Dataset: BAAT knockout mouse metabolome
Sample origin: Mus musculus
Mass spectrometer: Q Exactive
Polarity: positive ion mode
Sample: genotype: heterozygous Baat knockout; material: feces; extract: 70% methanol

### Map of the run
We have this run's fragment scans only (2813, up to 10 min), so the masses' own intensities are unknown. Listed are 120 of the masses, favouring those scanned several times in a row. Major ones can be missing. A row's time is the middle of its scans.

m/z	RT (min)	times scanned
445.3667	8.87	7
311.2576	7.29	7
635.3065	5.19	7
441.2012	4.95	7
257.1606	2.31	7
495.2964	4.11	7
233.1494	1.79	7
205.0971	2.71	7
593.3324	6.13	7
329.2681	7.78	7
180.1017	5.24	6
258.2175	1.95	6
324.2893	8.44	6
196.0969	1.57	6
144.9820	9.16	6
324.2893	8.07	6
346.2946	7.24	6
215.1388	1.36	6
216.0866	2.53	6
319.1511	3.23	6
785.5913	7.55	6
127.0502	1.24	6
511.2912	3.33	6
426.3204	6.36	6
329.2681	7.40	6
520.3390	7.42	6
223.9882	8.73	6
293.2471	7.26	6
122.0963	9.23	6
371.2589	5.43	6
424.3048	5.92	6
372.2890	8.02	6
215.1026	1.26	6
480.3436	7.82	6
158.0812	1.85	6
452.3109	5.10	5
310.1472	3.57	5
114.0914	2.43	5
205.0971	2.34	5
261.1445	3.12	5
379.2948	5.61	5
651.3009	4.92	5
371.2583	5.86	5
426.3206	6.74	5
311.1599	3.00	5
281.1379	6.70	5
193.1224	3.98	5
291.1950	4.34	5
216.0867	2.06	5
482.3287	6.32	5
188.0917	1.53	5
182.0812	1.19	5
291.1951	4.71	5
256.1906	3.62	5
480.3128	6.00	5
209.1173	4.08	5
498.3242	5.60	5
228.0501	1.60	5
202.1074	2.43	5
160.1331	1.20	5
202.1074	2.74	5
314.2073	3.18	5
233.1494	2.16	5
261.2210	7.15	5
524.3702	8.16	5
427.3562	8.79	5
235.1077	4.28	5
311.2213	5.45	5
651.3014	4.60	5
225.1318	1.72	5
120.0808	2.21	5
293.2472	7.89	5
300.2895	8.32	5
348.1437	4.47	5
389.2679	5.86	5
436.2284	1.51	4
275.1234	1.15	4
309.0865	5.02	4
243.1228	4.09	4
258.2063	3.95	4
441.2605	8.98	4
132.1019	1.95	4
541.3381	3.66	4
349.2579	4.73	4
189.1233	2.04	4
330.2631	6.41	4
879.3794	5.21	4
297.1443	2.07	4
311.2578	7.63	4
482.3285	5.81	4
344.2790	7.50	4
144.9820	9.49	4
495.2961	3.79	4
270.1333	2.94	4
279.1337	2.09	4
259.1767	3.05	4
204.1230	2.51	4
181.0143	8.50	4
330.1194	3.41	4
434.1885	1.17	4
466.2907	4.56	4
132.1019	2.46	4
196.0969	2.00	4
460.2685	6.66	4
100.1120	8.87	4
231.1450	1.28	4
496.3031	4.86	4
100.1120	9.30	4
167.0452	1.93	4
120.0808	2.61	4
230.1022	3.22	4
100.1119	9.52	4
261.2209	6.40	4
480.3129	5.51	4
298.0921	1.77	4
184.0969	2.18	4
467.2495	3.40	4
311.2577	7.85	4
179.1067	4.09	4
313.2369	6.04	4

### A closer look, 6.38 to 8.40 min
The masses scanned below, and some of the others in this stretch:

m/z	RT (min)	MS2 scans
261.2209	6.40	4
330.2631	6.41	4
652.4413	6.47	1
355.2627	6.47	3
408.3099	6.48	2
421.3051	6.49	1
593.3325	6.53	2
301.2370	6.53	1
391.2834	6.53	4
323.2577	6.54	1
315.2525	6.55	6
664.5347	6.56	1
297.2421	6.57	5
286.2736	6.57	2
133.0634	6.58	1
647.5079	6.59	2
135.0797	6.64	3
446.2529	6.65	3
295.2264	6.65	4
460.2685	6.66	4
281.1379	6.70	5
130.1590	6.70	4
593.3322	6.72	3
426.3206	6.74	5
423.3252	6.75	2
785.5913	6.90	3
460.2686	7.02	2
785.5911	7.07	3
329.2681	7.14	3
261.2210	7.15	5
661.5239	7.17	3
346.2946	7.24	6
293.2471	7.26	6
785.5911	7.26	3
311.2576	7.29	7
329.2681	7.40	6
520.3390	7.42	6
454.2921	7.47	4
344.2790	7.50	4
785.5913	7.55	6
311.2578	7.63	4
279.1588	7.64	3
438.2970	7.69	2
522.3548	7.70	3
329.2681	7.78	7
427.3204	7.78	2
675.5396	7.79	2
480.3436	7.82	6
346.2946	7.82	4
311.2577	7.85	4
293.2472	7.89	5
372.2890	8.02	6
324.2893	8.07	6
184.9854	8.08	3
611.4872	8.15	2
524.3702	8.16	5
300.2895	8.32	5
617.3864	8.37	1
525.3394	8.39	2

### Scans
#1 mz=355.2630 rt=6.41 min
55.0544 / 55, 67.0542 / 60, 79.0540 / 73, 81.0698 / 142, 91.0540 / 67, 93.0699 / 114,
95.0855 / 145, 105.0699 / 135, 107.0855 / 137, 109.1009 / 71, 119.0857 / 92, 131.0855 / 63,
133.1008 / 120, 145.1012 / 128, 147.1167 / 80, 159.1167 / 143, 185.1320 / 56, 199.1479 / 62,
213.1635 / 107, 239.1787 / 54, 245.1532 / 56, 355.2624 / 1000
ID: Composition C24H35O2+; not identified further. May be an in-source fragment.
Fragment ions: 55.0544 C4H7+; 67.0542 C5H7+; 79.0540 C6H7+; 81.0698 C6H9+; 91.0540 C7H7+; 93.0699 C7H9+; 95.0855 C7H11+; 105.0699 C8H9+; 107.0855 C8H11+; 109.1009 C8H13+; 119.0857 C9H11+; 131.0855 C10H11+; 133.1008 C10H13+; 145.1012 C11H13+; 147.1167 C11H15+; 159.1167 C12H15+; 185.1320 C14H17+; 199.1479 C15H19+; 213.1635 C16H21+; 239.1787 C18H23+; 245.1532 C16H21O2+; 355.2624 C24H35O2+ (precursor)

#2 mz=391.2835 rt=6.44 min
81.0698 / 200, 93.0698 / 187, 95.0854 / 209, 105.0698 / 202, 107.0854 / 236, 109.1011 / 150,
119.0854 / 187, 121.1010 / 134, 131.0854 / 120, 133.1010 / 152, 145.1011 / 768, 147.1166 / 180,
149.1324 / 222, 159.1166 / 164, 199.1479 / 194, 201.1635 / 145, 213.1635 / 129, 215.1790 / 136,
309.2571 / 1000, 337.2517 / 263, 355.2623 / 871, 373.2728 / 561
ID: Neutral formula C24H38O4 ([M+H]+); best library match 12-Ketolithocholic acid, SMILES CC(CCC(=O)O)C1CCC2C3CCC4CC(O)CCC4(C)C3CC(=O)C12C. A positional isomer or stereoisomer could give the same spectrum.
Fragment ions: 81.0698 C6H9+; 93.0698 C7H9+; 95.0854 C7H11+; 105.0698 C8H9+; 107.0854 C8H11+; 109.1011 C8H13+; 119.0854 C9H11+; 121.1010 C9H13+; 131.0854 C10H11+; 133.1010 C10H13+; 145.1011 C11H13+; 147.1166 C11H15+; 149.1324 C11H17+; 159.1166 C12H15+; 199.1479 C15H19+; 201.1635 C15H21+; 213.1635 C16H21+; 215.1790 C16H23+; 309.2571 C23H33+; 337.2517 C24H33O+; 355.2623 C24H35O2+; 373.2728 C24H37O3+

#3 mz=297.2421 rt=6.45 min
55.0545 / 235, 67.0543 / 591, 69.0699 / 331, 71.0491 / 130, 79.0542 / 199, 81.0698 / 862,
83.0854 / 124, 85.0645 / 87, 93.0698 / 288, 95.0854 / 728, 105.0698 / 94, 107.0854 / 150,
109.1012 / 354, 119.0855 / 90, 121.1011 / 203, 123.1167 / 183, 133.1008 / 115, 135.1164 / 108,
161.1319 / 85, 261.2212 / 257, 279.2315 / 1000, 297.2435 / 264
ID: Composition C18H33O3+; not identified further.
Fragment ions: 55.0545 C4H7+; 67.0543 C5H7+; 69.0699 C5H9+; 71.0491 C4H7O+; 79.0542 C6H7+; 81.0698 C6H9+; 83.0854 C6H11+; 85.0645 C5H9O+; 93.0698 C7H9+; 95.0854 C7H11+; 105.0698 C8H9+; 107.0854 C8H11+; 109.1012 C8H13+; 119.0855 C9H11+; 121.1011 C9H13+; 123.1167 C9H15+; 133.1008 C10H13+; 135.1164 C10H15+; 161.1319 C12H17+; 261.2212 C18H29O+; 279.2315 C18H31O2+; 297.2435 C18H33O3+ (precursor)

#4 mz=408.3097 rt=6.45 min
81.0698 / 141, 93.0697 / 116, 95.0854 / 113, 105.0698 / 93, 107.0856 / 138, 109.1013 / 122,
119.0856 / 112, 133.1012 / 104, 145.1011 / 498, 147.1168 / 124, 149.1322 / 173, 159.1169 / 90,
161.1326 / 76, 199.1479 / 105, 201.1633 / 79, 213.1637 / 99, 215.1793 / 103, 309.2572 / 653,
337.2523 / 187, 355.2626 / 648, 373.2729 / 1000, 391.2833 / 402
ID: C24H38O4, seen as [M+NH4]+. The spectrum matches 12-Ketolithocholic acid, CC(CCC(=O)O)C1CCC2C3CCC4CC(O)CCC4(C)C3CC(=O)C12C (MSI level 2).
Fragment ions: 81.0698 C6H9+; 93.0697 C7H9+; 95.0854 C7H11+; 105.0698 C8H9+; 107.0856 C8H11+; 109.1013 C8H13+; 119.0856 C9H11+; 133.1012 C10H13+; 145.1011 C11H13+; 147.1168 C11H15+; 149.1322 C11H17+; 159.1169 C12H15+; 161.1326 C12H17+; 199.1479 C15H19+; 201.1633 C15H21+; 213.1637 C16H21+; 215.1793 C16H23+; 309.2572 C23H33+; 337.2523 C24H33O+; 355.2626 C24H35O2+; 373.2729 C24H37O3+; 391.2833 C24H39O4+

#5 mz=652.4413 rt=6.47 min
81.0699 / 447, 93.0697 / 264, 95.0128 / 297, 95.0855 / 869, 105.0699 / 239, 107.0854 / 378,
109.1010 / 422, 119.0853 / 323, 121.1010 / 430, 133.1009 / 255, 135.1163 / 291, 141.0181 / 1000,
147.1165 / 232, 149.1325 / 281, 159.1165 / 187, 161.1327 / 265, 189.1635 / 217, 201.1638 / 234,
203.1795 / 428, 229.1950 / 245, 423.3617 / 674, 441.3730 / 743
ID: Likely formula C36H58O9 ([M+NH4]+, ion C36H62NO9+).
Fragment ions: 81.0699 C6H9+; 93.0697 C7H9+; 95.0128 C5H3O2+; 95.0855 C7H11+; 105.0699 C8H9+; 107.0854 C8H11+; 109.1010 C8H13+; 119.0853 C9H11+; 121.1010 C9H13+; 133.1009 C10H13+; 135.1163 C10H15+; 141.0181 C6H5O4+; 147.1165 C11H15+; 149.1325 C11H17+; 159.1165 C12H15+; 161.1327 C12H17+; 189.1635 C14H21+; 201.1638 C15H21+; 203.1795 C15H23+; 229.1950 C17H25+; 423.3617 C30H47O+; 441.3730 C30H49O2+

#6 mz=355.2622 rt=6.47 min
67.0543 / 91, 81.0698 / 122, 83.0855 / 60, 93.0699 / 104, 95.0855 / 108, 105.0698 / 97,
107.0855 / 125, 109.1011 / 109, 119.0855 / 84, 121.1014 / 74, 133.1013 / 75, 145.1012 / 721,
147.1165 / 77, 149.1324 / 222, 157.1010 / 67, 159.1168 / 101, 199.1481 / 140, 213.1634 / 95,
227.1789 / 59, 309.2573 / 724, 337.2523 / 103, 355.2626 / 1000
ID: Composition C24H35O2+; not identified further. May be an in-source fragment.
Fragment ions: 67.0543 C5H7+; 81.0698 C6H9+; 83.0855 C6H11+; 93.0699 C7H9+; 95.0855 C7H11+; 105.0698 C8H9+; 107.0855 C8H11+; 109.1011 C8H13+; 119.0855 C9H11+; 121.1014 C9H13+; 133.1013 C10H13+; 145.1012 C11H13+; 147.1165 C11H15+; 149.1324 C11H17+; 157.1010 C12H13+; 159.1168 C12H15+; 199.1481 C15H19+; 213.1634 C16H21+; 227.1789 C17H23+; 309.2573 C23H33+; 337.2523 C24H33O+; 355.2626 C24H35O2+ (precursor)

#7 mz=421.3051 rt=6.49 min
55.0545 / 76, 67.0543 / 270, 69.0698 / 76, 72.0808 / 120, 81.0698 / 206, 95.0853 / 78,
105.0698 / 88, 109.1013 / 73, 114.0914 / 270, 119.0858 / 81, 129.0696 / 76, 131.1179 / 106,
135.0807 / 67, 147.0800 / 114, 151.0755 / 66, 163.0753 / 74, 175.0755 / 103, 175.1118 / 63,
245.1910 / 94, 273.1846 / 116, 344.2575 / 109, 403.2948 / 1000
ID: Likely formula C24H40N2O4 ([M+H]+, ion C24H41N2O4+).
Fragment ions: 55.0545 C4H7+; 67.0543 C5H7+; 69.0698 C5H9+; 72.0808 C4H10N+; 81.0698 C6H9+; 95.0853 C7H11+; 105.0698 C8H9+; 109.1013 C8H13+; 114.0914 C6H12NO+; 119.0858 C9H11+; 129.0696 C10H9+; 131.1179 C6H15N2O+; 135.0807 C9H11O+; 147.0800 C10H11O+; 151.0755 C9H11O2+; 163.0753 C10H11O2+; 175.0755 C11H11O2+; 175.1118 C12H15O+; 273.1846 C18H25O2+; 344.2575 C22H34NO2+; 403.2948 C24H39N2O3+

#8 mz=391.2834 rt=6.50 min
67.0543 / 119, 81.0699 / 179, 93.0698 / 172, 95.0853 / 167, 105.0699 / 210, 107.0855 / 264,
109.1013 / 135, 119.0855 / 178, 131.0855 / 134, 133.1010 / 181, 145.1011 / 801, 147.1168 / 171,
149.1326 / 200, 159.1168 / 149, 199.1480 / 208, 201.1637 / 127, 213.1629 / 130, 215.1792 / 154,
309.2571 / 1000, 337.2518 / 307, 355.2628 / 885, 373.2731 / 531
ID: 12-Ketolithocholic acid, C24H38O4, [M+H]+, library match (level 2). SMILES CC(CCC(=O)O)C1CCC2C3CCC4CC(O)CCC4(C)C3CC(=O)C12C.
Fragment ions: 81.0699 C6H9+; 93.0698 C7H9+; 95.0853 C7H11+; 105.0699 C8H9+; 107.0855 C8H11+; 109.1013 C8H13+; 119.0855 C9H11+; 131.0855 C10H11+; 133.1010 C10H13+; 145.1011 C11H13+; 147.1168 C11H15+; 149.1326 C11H17+; 159.1168 C12H15+; 199.1480 C15H19+; 201.1637 C15H21+; 213.1629 C16H21+; 215.1792 C16H23+; 309.2571 C23H33+; 337.2518 C24H33O+; 355.2628 C24H35O2+; 373.2731 C24H37O3+

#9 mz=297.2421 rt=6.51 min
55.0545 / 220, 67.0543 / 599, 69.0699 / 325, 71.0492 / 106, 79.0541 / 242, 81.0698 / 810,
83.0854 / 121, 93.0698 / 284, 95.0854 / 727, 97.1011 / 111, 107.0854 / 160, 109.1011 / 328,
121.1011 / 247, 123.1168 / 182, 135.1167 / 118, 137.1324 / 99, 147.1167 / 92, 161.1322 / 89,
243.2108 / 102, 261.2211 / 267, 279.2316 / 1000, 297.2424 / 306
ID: Composition C18H33O3+; not identified further.
Fragment ions: 55.0545 C4H7+; 67.0543 C5H7+; 69.0699 C5H9+; 71.0492 C4H7O+; 79.0541 C6H7+; 81.0698 C6H9+; 83.0854 C6H11+; 93.0698 C7H9+; 95.0854 C7H11+; 97.1011 C7H13+; 107.0854 C8H11+; 109.1011 C8H13+; 121.1011 C9H13+; 123.1168 C9H15+; 135.1167 C10H15+; 137.1324 C10H17+; 147.1167 C11H15+; 161.1322 C12H17+; 243.2108 C18H27+; 261.2211 C18H29O+; 279.2316 C18H31O2+; 297.2424 C18H33O3+ (precursor)

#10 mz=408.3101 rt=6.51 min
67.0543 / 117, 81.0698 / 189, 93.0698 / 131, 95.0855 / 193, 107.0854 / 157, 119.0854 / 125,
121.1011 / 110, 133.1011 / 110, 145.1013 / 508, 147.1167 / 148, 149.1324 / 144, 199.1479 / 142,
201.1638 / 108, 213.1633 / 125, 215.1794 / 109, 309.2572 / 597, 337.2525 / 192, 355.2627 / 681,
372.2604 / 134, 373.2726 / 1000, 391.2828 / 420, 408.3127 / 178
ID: [M+NH4]+ of 12-Ketolithocholic acid (C24H38O4); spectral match. CC(CCC(=O)O)C1CCC2C3CCC4CC(O)CCC4(C)C3CC(=O)C12C.
Fragment ions: 67.0543 C5H7+; 81.0698 C6H9+; 93.0698 C7H9+; 95.0855 C7H11+; 107.0854 C8H11+; 119.0854 C9H11+; 121.1011 C9H13+; 133.1011 C10H13+; 145.1013 C11H13+; 147.1167 C11H15+; 149.1324 C11H17+; 199.1479 C15H19+; 201.1638 C15H21+; 213.1633 C16H21+; 215.1794 C16H23+; 309.2572 C23H33+; 337.2525 C24H33O+; 355.2627 C24H35O2+; 373.2726 C24H37O3+; 391.2828 C24H39O4+; 408.3127 C24H42NO4+ (precursor)

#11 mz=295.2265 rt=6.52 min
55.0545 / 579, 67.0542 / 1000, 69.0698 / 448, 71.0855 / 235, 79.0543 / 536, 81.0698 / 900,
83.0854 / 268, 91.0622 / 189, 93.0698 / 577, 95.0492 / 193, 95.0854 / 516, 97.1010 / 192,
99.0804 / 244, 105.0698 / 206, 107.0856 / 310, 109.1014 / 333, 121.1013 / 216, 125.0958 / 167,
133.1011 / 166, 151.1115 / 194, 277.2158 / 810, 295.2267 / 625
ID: Composition C18H31O3+; not identified further.
Fragment ions: 55.0545 C4H7+; 67.0542 C5H7+; 69.0698 C5H9+; 71.0855 C5H11+; 79.0543 C6H7+; 81.0698 C6H9+; 83.0854 C6H11+; 93.0698 C7H9+; 95.0492 C6H7O+; 95.0854 C7H11+; 97.1010 C7H13+; 99.0804 C6H11O+; 105.0698 C8H9+; 107.0856 C8H11+; 109.1014 C8H13+; 121.1013 C9H13+; 125.0958 C8H13O+; 133.1011 C10H13+; 151.1115 C10H15O+; 277.2158 C18H29O2+; 295.2267 C18H31O3+ (precursor)

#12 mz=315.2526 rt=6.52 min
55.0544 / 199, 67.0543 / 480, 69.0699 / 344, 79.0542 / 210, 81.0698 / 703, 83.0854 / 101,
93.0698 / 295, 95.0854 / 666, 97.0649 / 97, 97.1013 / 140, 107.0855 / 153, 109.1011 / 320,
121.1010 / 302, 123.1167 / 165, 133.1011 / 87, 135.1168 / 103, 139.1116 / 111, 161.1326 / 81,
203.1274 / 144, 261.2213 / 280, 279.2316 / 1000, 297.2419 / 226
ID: Composition C18H35O4+; not identified further.
Fragment ions: 55.0544 C4H7+; 67.0543 C5H7+; 69.0699 C5H9+; 79.0542 C6H7+; 81.0698 C6H9+; 83.0854 C6H11+; 93.0698 C7H9+; 95.0854 C7H11+; 97.0649 C6H9O+; 97.1013 C7H13+; 107.0855 C8H11+; 109.1011 C8H13+; 121.1010 C9H13+; 123.1167 C9H15+; 133.1011 C10H13+; 135.1168 C10H15+; 139.1116 C9H15O+; 161.1326 C12H17+; 203.1274 C10H19O4+; 261.2213 C18H29O+; 279.2316 C18H31O2+; 297.2419 C18H33O3+

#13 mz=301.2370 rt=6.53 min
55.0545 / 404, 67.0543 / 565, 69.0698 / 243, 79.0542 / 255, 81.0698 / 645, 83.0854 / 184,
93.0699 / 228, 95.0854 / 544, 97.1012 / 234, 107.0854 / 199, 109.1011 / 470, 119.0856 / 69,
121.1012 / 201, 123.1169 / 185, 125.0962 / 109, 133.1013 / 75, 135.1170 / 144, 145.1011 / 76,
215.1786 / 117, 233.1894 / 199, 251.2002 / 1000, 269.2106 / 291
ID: Likely formula C17H32O4 ([M+H]+, ion C17H33O4+).
Ranked candidates for C17H32O4 [M+H]+: methyl 16-hydroxy-9-oxohexadecanoate, COC(=O)CCCCCCCC(=O)CCCCCCCO, p=49%; methyl 16-hydroxy-8-oxohexadecanoate, COC(=O)CCCCCCC(=O)CCCCCCCCO, p=5%; none of these, p=46%
Fragment ions: 55.0545 C4H7+; 67.0543 C5H7+; 69.0698 C5H9+; 79.0542 C6H7+; 81.0698 C6H9+; 83.0854 C6H11+; 93.0699 C7H9+; 95.0854 C7H11+; 97.1012 C7H13+; 107.0854 C8H11+; 109.1011 C8H13+; 119.0856 C9H11+; 121.1012 C9H13+; 123.1169 C9H15+; 125.0962 C8H13O+; 133.1013 C10H13+; 135.1170 C10H15+; 145.1011 C11H13+; 215.1786 C16H23+; 233.1894 C16H25O+; 251.2002 C16H27O2+; 269.2106 C16H29O3+

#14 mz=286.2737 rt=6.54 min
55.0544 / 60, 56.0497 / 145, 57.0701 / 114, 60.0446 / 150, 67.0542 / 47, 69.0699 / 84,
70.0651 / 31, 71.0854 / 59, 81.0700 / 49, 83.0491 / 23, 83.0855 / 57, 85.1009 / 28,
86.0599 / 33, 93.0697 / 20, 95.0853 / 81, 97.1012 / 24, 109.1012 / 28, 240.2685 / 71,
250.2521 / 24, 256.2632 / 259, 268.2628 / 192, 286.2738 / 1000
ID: Composition C17H36NO2+; not identified further.
Fragment ions: 55.0544 C4H7+; 56.0497 C3H6N+; 57.0701 C4H9+; 60.0446 C2H6NO+; 67.0542 C5H7+; 69.0699 C5H9+; 70.0651 C4H8N+; 71.0854 C5H11+; 81.0700 C6H9+; 83.0491 C5H7O+; 83.0855 C6H11+; 85.1009 C6H13+; 86.0599 C4H8NO+; 93.0697 C7H9+; 95.0853 C7H11+; 97.1012 C7H13+; 109.1012 C8H13+; 240.2685 C16H34N+; 250.2521 C17H32N+; 256.2632 C16H34NO+; 268.2628 C17H34NO+; 286.2738 C17H36NO2+ (precursor)

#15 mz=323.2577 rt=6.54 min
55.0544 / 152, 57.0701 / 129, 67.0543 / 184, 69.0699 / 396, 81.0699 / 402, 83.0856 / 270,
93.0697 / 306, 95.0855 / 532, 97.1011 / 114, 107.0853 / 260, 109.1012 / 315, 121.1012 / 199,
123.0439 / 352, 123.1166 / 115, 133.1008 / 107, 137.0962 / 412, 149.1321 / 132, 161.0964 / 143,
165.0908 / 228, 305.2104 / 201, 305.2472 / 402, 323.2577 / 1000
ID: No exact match. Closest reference: FA 20:4 ([M+H]+ 305.2475), shifted by +18.0106 (+H2O). Ion formula C20H35O3+. The link is tentative.
Fragment ions: 55.0544 C4H7+; 57.0701 C4H9+; 67.0543 C5H7+; 69.0699 C5H9+; 81.0699 C6H9+; 83.0856 C6H11+; 93.0697 C7H9+; 95.0855 C7H11+; 97.1011 C7H13+; 107.0853 C8H11+; 109.1012 C8H13+; 121.1012 C9H13+; 123.1166 C9H15+; 133.1008 C10H13+; 137.0962 C9H13O+; 149.1321 C11H17+; 161.0964 C11H13O+; 165.0908 C10H13O2+; 305.2472 C20H33O2+; 323.2577 C20H35O3+ (precursor)

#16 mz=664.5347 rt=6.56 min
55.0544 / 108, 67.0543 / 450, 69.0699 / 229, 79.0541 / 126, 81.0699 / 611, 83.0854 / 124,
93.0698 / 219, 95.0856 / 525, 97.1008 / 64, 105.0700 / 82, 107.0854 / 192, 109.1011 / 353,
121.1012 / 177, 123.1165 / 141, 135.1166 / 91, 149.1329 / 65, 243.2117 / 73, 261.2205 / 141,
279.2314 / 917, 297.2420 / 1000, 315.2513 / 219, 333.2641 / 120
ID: Likely formula C36H70O9 ([M+NH4]+, ion C36H74NO9+).
Fragment ions: 55.0544 C4H7+; 67.0543 C5H7+; 69.0699 C5H9+; 79.0541 C6H7+; 81.0699 C6H9+; 83.0854 C6H11+; 93.0698 C7H9+; 95.0856 C7H11+; 97.1008 C7H13+; 105.0700 C8H9+; 107.0854 C8H11+; 109.1011 C8H13+; 121.1012 C9H13+; 123.1165 C9H15+; 135.1166 C10H15+; 149.1329 C11H17+; 261.2205 C18H29O+; 279.2314 C18H31O2+; 297.2420 C18H33O3+; 333.2641 C18H37O5+

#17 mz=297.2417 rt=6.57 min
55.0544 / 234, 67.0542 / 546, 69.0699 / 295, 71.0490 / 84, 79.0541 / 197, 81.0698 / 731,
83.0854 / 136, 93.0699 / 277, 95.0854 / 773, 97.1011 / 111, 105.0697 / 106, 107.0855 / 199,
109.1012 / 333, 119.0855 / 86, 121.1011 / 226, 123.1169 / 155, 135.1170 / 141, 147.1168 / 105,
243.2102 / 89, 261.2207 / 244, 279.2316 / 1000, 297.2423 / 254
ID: Composition C18H33O3+; not identified further.
Fragment ions: 55.0544 C4H7+; 67.0542 C5H7+; 69.0699 C5H9+; 71.0490 C4H7O+; 79.0541 C6H7+; 81.0698 C6H9+; 83.0854 C6H11+; 93.0699 C7H9+; 95.0854 C7H11+; 97.1011 C7H13+; 105.0697 C8H9+; 107.0855 C8H11+; 109.1012 C8H13+; 119.0855 C9H11+; 121.1011 C9H13+; 123.1169 C9H15+; 135.1170 C10H15+; 147.1168 C11H15+; 243.2102 C18H27+; 261.2207 C18H29O+; 279.2316 C18H31O2+; 297.2423 C18H33O3+ (precursor)

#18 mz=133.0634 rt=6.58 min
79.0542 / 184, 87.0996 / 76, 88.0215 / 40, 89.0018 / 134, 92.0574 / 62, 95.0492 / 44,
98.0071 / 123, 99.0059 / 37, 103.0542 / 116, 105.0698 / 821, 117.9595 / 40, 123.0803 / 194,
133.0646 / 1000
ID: Likely formula C9H8O ([M+H]+, ion C9H9O+).
Fragment ions: 79.0542 C6H7+; 95.0492 C6H7O+; 103.0542 C8H7+; 105.0698 C8H9+; 133.0646 C9H9O+ (precursor)

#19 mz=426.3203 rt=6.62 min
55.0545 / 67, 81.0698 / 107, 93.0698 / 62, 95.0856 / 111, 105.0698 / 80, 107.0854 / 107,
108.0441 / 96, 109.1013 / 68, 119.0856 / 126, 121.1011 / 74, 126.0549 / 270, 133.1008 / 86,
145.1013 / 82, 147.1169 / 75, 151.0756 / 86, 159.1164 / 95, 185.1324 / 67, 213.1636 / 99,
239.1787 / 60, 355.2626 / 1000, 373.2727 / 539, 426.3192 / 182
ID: Composition C24H44NO5+; not identified further. Likely class: Steroids and steroid derivatives.
Fragment ions: 55.0545 C4H7+; 81.0698 C6H9+; 93.0698 C7H9+; 95.0856 C7H11+; 105.0698 C8H9+; 107.0854 C8H11+; 109.1013 C8H13+; 119.0856 C9H11+; 121.1011 C9H13+; 133.1008 C10H13+; 145.1013 C11H13+; 147.1169 C11H15+; 151.0756 C9H11O2+; 159.1164 C12H15+; 185.1324 C14H17+; 213.1636 C16H21+; 355.2626 C24H35O2+; 373.2727 C24H37O3+; 426.3192 C24H44NO5+ (precursor)

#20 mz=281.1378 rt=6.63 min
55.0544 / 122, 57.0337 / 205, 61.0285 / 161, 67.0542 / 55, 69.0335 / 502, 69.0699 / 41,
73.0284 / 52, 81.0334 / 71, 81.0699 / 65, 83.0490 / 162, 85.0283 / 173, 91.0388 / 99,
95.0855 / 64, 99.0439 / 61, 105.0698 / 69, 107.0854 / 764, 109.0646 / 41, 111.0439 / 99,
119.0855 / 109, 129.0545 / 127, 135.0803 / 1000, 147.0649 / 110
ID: Composition C15H21O5+; not identified further.
Ranked candidates for C15H22O6 [M+H-H2O]+: Cc1ccc(C2OC(CO)C(O)C(C(O)CO)O2)cc1C, p=27%; Cc1ccc(C2OCC(O)C(C(O)C(O)CO)O2)cc1C, p=9%; Cc1ccc(C2OCC(O)C(C(O)C(O)CO)O2)c(C)c1, p=7%; none of these, p=57%
Fragment ions: 55.0544 C4H7+; 57.0337 C3H5O+; 61.0285 C2H5O2+; 67.0542 C5H7+; 69.0335 C4H5O+; 69.0699 C5H9+; 73.0284 C3H5O2+; 81.0334 C5H5O+; 81.0699 C6H9+; 83.0490 C5H7O+; 85.0283 C4H5O2+; 91.0388 C3H7O3+; 95.0855 C7H11+; 99.0439 C5H7O2+; 105.0698 C8H9+; 107.0854 C8H11+; 109.0646 C7H9O+; 111.0439 C6H7O2+; 119.0855 C9H11+; 129.0545 C6H9O3+; 135.0803 C9H11O+; 147.0649 C6H11O4+

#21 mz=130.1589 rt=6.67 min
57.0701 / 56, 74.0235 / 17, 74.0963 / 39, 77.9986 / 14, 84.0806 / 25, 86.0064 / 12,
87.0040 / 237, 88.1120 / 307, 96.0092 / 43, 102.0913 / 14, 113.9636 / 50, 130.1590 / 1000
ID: Composition C8H20N+; not identified further.
Fragment ions: 57.0701 C4H9+; 74.0963 C4H12N+; 88.1120 C5H14N+; 130.1590 C8H20N+ (precursor)

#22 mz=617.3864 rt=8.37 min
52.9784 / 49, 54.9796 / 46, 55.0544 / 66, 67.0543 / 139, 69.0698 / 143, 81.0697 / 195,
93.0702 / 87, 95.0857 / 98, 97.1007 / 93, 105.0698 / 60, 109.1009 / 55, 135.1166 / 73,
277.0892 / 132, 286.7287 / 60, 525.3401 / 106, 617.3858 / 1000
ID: Small ions: 135.1166 C10H15+, 109.1009 C8H13+, 105.0698 C8H9+, 97.1007 C7H13+, 95.0857 C7H11+, 93.0702 C7H9+, 81.0697 C6H9+, 69.0698 C5H9+, 67.0543 C5H7+, 55.0544 C4H7+. Candidate ion formulas, none certain: C30H58NaO11+, score 0.27.

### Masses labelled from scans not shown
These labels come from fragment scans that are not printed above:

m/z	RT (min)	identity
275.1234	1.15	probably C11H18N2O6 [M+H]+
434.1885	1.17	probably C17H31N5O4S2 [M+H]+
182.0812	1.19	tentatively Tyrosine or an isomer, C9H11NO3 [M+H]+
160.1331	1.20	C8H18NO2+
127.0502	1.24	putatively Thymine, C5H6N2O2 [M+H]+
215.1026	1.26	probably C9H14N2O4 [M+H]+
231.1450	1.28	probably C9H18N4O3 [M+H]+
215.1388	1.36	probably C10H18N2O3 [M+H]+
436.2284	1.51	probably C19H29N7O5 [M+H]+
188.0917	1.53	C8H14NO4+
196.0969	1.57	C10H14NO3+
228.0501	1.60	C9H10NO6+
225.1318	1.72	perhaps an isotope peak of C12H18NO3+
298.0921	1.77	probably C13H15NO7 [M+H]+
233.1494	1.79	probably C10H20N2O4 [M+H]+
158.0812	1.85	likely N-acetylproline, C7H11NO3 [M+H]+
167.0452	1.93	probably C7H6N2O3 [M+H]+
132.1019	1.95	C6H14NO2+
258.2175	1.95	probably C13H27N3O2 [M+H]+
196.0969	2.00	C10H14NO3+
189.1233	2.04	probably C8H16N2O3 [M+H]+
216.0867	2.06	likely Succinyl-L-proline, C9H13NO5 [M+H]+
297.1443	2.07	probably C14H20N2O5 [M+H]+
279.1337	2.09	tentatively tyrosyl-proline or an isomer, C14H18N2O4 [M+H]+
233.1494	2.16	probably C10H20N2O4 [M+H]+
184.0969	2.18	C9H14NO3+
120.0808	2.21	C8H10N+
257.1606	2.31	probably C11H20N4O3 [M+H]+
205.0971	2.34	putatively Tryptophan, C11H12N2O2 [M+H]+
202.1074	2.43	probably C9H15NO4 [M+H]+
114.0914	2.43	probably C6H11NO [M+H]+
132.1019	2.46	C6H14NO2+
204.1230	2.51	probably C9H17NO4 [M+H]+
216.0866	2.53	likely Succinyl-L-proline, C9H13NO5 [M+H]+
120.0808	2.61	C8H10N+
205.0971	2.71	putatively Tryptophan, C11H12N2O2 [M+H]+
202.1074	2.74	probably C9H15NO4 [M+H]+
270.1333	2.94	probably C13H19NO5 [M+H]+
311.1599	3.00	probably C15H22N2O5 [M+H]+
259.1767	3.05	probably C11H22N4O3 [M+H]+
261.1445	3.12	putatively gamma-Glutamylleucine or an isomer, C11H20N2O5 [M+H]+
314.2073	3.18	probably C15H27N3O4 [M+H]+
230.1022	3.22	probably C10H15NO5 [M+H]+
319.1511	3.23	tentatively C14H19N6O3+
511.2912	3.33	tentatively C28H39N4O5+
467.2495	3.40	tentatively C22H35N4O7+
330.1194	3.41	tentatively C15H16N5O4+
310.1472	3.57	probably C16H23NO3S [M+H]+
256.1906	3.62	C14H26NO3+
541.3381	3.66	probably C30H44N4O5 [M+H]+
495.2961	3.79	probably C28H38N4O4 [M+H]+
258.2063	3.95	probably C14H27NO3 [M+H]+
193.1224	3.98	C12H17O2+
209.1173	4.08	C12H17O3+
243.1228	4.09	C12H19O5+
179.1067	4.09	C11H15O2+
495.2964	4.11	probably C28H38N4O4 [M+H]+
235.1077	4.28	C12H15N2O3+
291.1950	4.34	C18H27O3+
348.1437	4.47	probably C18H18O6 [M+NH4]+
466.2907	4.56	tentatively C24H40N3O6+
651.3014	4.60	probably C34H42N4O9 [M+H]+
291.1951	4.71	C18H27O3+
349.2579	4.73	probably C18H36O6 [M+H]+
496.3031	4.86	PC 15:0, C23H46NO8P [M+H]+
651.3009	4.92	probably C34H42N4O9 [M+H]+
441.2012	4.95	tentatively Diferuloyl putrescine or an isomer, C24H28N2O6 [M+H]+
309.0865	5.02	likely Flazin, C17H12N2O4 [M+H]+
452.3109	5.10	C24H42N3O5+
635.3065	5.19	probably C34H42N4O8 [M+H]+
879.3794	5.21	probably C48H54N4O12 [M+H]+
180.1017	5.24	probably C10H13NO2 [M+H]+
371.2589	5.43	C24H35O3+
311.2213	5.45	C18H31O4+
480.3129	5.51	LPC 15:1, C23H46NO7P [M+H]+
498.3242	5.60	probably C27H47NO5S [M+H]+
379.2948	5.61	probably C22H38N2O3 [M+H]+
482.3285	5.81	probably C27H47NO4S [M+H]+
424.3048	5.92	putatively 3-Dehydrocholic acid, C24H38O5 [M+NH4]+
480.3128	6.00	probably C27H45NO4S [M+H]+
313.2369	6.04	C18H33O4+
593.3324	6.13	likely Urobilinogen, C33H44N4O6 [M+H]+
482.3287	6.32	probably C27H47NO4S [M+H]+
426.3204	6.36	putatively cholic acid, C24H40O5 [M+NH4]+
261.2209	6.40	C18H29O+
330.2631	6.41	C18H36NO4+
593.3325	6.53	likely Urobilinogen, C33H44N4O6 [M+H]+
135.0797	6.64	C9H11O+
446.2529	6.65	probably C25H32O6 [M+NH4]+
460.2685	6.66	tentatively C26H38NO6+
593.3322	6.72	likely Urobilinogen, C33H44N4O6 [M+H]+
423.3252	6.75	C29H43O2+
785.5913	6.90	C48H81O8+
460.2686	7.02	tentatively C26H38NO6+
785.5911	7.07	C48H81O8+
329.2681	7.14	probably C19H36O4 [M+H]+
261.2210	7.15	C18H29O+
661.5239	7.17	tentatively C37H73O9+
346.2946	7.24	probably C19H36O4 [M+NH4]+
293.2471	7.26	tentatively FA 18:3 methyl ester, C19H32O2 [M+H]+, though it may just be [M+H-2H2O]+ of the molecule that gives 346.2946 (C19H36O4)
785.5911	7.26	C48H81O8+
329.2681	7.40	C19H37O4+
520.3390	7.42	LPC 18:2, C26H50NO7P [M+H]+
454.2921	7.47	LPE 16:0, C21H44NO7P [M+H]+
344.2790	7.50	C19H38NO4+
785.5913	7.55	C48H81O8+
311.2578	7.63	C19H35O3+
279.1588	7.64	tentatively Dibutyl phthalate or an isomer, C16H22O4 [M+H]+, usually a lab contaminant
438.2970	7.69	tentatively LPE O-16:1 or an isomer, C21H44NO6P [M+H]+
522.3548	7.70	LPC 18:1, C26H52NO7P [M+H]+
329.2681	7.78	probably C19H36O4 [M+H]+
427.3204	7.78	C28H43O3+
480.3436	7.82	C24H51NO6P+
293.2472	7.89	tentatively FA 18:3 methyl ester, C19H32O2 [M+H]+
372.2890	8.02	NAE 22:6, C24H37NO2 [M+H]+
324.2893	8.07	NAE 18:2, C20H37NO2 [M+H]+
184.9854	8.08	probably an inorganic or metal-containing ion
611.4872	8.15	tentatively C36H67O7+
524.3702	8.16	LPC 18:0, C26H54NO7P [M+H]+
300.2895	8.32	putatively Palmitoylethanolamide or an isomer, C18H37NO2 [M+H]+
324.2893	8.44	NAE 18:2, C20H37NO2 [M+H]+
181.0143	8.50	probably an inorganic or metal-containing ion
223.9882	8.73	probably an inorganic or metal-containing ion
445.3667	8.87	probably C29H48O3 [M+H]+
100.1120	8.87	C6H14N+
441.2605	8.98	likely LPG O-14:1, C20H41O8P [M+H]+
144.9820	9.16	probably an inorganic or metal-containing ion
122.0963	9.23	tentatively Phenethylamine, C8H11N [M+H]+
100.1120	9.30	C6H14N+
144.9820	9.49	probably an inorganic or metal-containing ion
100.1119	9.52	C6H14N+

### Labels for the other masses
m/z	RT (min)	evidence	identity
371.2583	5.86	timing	probably [M+H-2H2O]+ of the molecule that gives 424.3048 (putatively 3-Dehydrocholic acid)
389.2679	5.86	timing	probably [M+H-H2O]+ of the molecule that gives 424.3048 (putatively 3-Dehydrocholic acid)
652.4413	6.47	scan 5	probably C36H58O9 [M+NH4]+
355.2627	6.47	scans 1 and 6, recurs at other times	C24H35O2+ (perhaps background, or a peak's tail)
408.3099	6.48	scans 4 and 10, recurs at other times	putatively 12-Ketolithocholic acid, C24H38O4 [M+NH4]+ (perhaps background, or a peak's tail)
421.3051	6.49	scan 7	probably C24H40N2O4 [M+H]+
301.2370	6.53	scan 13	probably C17H32O4 [M+H]+
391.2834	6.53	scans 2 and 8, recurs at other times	putatively 12-Ketolithocholic acid, C24H38O4 [M+H]+ (perhaps background, or a peak's tail)
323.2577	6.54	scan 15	C20H35O3+
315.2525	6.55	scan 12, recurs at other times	C18H35O4+ (perhaps background, or a peak's tail)
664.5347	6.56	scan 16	probably C36H70O9 [M+NH4]+
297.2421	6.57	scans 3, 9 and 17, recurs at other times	C18H33O3+ (perhaps background, or a peak's tail)
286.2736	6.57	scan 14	C17H36NO2+
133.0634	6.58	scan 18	probably C9H8O [M+H]+
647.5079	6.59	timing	probably [M+H]+ of the molecule that gives 664.5347 (C36H70O9)
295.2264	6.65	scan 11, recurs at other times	C18H31O3+ (perhaps background, or a peak's tail)
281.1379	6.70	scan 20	C15H21O5+
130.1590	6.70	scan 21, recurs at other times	C8H20N+ (perhaps background, or a peak's tail)
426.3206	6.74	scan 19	C24H44NO5+
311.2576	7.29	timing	probably [M+H-H2O]+ of the molecule that gives 346.2946 (C19H36O4)
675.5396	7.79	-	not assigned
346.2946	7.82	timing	probably [M+NH4]+ of the molecule that gives 329.2681 (C19H36O4)
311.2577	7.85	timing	probably [M+H-H2O]+ of the molecule that gives 329.2681 (C19H36O4)
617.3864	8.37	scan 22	not assigned
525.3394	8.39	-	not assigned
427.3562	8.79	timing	probably [M+H-H2O]+ of the molecule that gives 445.3667 (C29H48O3)

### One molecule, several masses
- At 5.92 min, 3 masses probably come from one molecule, putatively 3-Dehydrocholic acid (C24H38O5): 424.3048 [M+NH4]+, 389.2679 [M+H-H2O]+ and 371.2583 [M+H-2H2O]+.
- At 6.56 min, 2 masses probably come from one molecule, C36H70O9: 664.5347 [M+NH4]+ and 647.5079 [M+H]+.
- At 7.24 min, 2 masses probably come from one molecule, C19H36O4: 346.2946 [M+NH4]+ and 311.2576 [M+H-H2O]+.
- At 7.78 min, 3 masses probably come from one molecule, C19H36O4: 329.2681 [M+H]+, 346.2946 [M+NH4]+ and 311.2577 [M+H-H2O]+.
- At 8.87 min, 2 masses probably come from one molecule, C29H48O3: 445.3667 [M+H]+ and 427.3562 [M+H-H2O]+.